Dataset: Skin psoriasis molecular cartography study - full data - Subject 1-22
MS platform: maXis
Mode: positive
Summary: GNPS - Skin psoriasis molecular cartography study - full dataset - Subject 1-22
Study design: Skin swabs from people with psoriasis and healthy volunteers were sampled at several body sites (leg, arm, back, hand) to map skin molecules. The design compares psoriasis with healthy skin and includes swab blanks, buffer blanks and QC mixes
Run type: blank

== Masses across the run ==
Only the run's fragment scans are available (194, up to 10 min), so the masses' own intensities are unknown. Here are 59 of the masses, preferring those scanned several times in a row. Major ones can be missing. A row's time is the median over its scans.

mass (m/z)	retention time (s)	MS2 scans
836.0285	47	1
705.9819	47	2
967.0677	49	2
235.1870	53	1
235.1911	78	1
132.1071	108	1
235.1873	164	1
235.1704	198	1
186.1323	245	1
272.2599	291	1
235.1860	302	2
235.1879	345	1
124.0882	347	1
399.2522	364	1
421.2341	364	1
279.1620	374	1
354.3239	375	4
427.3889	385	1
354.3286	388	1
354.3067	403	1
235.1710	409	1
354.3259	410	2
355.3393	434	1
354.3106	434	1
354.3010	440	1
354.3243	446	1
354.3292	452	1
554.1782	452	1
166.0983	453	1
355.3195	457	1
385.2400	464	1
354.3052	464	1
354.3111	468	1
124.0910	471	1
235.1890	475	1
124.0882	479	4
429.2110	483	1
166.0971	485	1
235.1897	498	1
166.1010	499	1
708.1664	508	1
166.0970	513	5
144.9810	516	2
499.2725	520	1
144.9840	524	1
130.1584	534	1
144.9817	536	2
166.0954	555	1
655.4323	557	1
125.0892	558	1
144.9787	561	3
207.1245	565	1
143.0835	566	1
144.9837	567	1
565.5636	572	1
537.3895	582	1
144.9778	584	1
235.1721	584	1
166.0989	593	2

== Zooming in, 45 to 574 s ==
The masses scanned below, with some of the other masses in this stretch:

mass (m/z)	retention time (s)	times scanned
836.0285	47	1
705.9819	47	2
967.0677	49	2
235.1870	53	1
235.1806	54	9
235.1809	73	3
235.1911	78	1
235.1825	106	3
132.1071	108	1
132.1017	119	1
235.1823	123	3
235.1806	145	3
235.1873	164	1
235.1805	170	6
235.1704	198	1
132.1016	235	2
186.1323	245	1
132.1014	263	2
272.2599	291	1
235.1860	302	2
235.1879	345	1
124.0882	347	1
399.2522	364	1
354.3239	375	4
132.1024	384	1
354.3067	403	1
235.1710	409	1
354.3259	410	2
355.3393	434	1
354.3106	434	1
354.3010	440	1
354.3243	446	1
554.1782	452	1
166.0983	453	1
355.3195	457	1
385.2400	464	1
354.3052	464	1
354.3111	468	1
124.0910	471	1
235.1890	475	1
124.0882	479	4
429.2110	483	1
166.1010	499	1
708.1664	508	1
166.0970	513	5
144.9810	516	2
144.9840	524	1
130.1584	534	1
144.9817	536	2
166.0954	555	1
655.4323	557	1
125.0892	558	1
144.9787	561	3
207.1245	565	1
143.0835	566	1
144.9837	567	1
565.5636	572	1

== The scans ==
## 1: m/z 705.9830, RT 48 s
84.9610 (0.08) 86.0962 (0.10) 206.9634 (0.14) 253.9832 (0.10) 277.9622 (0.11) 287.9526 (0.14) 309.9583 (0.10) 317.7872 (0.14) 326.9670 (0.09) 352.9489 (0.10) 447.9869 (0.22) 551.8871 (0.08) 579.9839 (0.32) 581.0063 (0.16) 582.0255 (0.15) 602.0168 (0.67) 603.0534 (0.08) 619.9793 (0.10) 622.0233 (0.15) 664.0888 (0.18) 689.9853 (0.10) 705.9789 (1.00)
Mass differences fit C3H2O3 to 619.9793. By mass alone: 86.0962 C5H12N+. Commonly read as 86.0962 (leucine or isoleucine immonium), though other structures fit.

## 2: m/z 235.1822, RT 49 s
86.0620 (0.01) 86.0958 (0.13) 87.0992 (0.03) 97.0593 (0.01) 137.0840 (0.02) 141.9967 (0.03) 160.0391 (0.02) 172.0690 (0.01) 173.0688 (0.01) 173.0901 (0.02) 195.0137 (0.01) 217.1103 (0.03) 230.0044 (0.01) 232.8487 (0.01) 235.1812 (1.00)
C14H23N2O+; most likely C14H22N2O as [M+H]+. No structure assigned. This scan alone may not settle the call. Confidence 0.88.
Annotated peaks:
86.0958 = C5H12N+
137.0840 = C8H11NO+•
235.1812 = precursor

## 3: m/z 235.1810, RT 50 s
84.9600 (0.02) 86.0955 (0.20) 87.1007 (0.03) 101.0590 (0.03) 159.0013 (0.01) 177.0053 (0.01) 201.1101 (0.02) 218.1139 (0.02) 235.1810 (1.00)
Ion formula probably C14H23N2O+. Confidence 0.69.
Annotated peaks:
86.0955 = C5H12N+
235.1810 = precursor

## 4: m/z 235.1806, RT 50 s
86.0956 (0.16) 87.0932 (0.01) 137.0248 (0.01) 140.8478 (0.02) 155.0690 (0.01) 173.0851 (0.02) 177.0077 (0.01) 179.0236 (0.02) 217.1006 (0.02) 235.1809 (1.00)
C14H23N2O+; most likely C14H22N2O as [M+H]+. No structure assigned. Confidence 0.84.
Annotated peaks:
86.0956 = C5H12N+
235.1809 = precursor

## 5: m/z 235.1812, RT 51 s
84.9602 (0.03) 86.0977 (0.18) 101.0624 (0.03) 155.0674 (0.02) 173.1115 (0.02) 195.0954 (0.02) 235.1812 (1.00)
Ion formula probably C14H23N2O+. This scan alone may not settle the call.

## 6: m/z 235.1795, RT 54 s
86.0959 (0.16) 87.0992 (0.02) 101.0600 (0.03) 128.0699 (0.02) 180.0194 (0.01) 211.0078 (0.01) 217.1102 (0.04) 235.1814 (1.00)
C14H23N2O+; most likely C14H22N2O as [M+H]+. No structure assigned. Confidence 0.75.
Annotated peaks:
86.0959 = C5H12N+
235.1814 = precursor

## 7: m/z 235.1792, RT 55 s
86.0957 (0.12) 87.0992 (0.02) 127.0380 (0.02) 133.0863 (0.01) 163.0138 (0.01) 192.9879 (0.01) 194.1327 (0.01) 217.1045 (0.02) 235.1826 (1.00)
Ranked ion formulas (unconfirmed): C14H23N2O+ 0.14. By mass alone: 86.0957 C5H12N+. Commonly read as 86.0957 (leucine or isoleucine immonium), though other structures fit.

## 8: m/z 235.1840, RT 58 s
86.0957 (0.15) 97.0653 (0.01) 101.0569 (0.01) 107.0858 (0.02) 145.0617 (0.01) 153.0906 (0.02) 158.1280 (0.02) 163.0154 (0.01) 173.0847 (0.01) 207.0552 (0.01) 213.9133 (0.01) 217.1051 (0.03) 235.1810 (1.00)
Ranked ion formulas (unconfirmed): C11H27N2OS+ 0.14. By mass alone: 86.0957 C5H12N+. Commonly read as 86.0957 (leucine or isoleucine immonium), though other structures fit.

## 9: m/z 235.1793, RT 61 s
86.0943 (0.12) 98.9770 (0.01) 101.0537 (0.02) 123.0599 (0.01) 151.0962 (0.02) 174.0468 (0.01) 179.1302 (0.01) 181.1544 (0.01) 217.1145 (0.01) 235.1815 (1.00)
Ion formula probably C14H23N2O+.

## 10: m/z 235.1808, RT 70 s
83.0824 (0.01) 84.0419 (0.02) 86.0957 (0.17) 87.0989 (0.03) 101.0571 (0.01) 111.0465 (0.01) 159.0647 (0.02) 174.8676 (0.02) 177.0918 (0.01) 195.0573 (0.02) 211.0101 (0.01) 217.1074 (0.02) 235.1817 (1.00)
Ion formula probably C14H23N2O+. Confidence 0.65.
Annotated peaks:
86.0957 = C5H12N+
235.1817 = precursor

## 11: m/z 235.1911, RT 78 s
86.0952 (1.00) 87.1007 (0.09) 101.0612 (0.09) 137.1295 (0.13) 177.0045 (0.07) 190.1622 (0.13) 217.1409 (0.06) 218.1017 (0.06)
Ranked ion formulas (unconfirmed): C13H23N4+ 0.11. By mass alone: 86.0952 C5H12N+. Commonly read as 86.0952 (leucine or isoleucine immonium), though other structures fit.

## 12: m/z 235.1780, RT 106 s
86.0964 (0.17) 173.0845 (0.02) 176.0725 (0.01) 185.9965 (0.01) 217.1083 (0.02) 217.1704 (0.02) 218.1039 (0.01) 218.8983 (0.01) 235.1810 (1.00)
Ranked ion formulas (unconfirmed): C12H24N2NaO+ 0.09. By mass alone: 86.0964 C5H12N+. Commonly read as 86.0964 (leucine or isoleucine immonium), though other structures fit.

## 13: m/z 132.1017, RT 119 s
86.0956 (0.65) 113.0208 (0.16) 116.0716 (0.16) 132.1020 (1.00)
C6H14NO2+; most likely C6H13NO2 as [M+H]+. No structure assigned. Confidence 0.98.
Candidates for C6H13NO2 [M+H]+, with the chance of each:
Leucine, CC(C)CC(N)C(=O)O (29%)
Isoleucine, CCC(C)C(N)C(=O)O (4%)
none of these (67%)
Annotated peaks:
86.0956 = C5H12N+ (loss of CH2O2)
116.0716 = C5H10NO2+ (loss of CH4)
132.1020 = precursor

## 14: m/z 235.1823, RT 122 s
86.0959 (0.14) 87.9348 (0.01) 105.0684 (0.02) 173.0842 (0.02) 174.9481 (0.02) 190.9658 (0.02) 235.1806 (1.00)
C14H23N2O+; most likely C14H22N2O as [M+H]+. No structure assigned. This scan alone may not settle the call. Confidence 0.86.
Annotated peaks:
86.0959 = C5H12N+
235.1806 = precursor

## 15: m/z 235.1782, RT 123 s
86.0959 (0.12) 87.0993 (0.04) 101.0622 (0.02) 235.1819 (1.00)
Ion formula probably C14H23N2O+. This scan alone may not settle the call. Confidence 0.73.
Annotated peaks:
86.0959 = C5H12N+
235.1819 = precursor

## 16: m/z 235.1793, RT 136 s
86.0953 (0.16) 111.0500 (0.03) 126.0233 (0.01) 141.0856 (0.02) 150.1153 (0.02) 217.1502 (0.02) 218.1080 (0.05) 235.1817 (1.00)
Ion formula probably C14H23N2O+. Confidence 0.69.
Annotated peaks:
86.0953 = C5H12N+
150.1153 = C9H14N2+•
235.1817 = precursor

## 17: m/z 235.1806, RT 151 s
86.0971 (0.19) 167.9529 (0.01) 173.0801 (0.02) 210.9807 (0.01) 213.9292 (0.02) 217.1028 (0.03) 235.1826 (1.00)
Ranked ion formulas (unconfirmed): C14H23N2O+ 0.40. By mass alone: 86.0971 C5H12N+. Commonly read as 86.0971 (leucine or isoleucine immonium), though other structures fit.

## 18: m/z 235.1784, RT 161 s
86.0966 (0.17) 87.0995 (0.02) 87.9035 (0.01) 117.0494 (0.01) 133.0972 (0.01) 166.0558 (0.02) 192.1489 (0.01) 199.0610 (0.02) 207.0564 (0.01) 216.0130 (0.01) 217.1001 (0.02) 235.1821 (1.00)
Ion formula probably C14H23N2O+. This scan alone may not settle the call. Confidence 0.71.
Annotated peaks:
86.0966 = C5H12N+
235.1821 = precursor

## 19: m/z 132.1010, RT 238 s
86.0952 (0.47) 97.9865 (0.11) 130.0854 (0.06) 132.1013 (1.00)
C6H14NO2+; most likely C6H13NO2 as [M+H]+. No structure assigned. Confidence 0.90.
Candidates for C6H13NO2 [M+H]+, with the chance of each:
Leucine, CC(C)CC(N)C(=O)O (34%)
Isoleucine, CCC(C)C(N)C(=O)O (4%)
none of these (62%)
Annotated peaks:
86.0952 = C5H12N+ (loss of CH2O2)
132.1013 = precursor

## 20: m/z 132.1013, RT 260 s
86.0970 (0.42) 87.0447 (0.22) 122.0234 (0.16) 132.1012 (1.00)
C6H14NO2+; most likely C6H13NO2 as [M+H]+. No structure assigned. Confidence 0.92.
Candidates for C6H13NO2 [M+H]+, with the chance of each:
2-(ethylamino)-2-methylpropanoic acid, CCNC(C)(C)C(=O)O (10%)
2-(dimethylamino)-2-methylpropanoic acid, CN(C)C(C)(C)C(=O)O (5%)
Isoleucine, CCC(C)C(N)C(=O)O (4%)
Leucine, CC(C)CC(N)C(=O)O (4%)
none of these (77%)
Annotated peaks:
86.0970 = C5H12N+ (loss of CH2O2)
87.0447 = C4H7O2+ (loss of C2H7N)
132.1012 = precursor

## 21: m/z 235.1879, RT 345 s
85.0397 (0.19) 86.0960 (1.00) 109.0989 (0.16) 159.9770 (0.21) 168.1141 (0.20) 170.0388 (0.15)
By mass alone: 86.0960 C5H12N+. Commonly read as 86.0960 (leucine or isoleucine immonium), though other structures fit.

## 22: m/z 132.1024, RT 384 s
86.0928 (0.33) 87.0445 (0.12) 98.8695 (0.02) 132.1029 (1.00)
The ion is C6H14NO2+.

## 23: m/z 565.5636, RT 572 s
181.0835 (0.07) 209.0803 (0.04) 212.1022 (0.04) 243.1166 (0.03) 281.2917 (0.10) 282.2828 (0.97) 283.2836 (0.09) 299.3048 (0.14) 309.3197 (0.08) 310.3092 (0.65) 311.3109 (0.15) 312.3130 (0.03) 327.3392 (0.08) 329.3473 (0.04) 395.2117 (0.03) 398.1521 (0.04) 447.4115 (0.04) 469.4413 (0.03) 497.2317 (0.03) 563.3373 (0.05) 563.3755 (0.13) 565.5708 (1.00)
The ion is C36H73N2O2+. This scan alone may not settle the call.

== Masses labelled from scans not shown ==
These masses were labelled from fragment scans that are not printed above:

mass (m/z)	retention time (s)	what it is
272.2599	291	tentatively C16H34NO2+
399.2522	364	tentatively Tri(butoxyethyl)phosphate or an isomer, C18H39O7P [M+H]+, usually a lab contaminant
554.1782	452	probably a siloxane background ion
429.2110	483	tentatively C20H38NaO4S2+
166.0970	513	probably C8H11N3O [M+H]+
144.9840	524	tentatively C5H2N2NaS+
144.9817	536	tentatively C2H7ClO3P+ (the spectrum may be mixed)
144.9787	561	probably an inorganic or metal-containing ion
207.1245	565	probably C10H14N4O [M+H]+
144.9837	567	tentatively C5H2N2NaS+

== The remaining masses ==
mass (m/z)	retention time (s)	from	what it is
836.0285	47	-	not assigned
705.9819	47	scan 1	not assigned
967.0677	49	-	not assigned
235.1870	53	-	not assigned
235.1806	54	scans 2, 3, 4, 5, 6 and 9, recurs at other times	probably C14H22N2O [M+H]+ (perhaps background, or a peak's tail)
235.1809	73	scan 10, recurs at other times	tentatively C14H23N2O+ (perhaps background, or a peak's tail)
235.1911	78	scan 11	not assigned
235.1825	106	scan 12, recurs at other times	not assigned (perhaps background, or a peak's tail)
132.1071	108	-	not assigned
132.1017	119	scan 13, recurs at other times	probably C6H13NO2 [M+H]+ (perhaps background, or a peak's tail)
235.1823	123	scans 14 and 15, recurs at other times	probably C14H22N2O [M+H]+ (perhaps background, or a peak's tail)
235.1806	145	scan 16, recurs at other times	tentatively C14H23N2O+ (perhaps background, or a peak's tail)
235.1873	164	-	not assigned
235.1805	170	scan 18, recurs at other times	tentatively C14H23N2O+ (perhaps background, or a peak's tail)
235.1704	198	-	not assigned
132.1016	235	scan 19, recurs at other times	probably C6H13NO2 [M+H]+ (perhaps background, or a peak's tail)
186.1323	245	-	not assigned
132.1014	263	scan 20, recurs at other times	probably C6H13NO2 [M+H]+ (perhaps background, or a peak's tail)
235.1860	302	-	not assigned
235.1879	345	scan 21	not assigned
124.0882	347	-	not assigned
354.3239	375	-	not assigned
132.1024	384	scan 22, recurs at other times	probably C6H14NO2+ (perhaps background, or a peak's tail)
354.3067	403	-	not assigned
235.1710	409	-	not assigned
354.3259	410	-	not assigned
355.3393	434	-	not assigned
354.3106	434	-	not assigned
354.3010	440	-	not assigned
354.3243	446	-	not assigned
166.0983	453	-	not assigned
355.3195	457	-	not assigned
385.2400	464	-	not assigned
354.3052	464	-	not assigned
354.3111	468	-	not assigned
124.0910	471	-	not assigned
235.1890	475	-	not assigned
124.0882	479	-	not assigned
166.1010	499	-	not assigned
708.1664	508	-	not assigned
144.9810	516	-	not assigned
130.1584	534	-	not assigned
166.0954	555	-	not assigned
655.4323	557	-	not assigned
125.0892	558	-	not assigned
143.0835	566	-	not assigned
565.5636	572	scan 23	probably C36H73N2O2+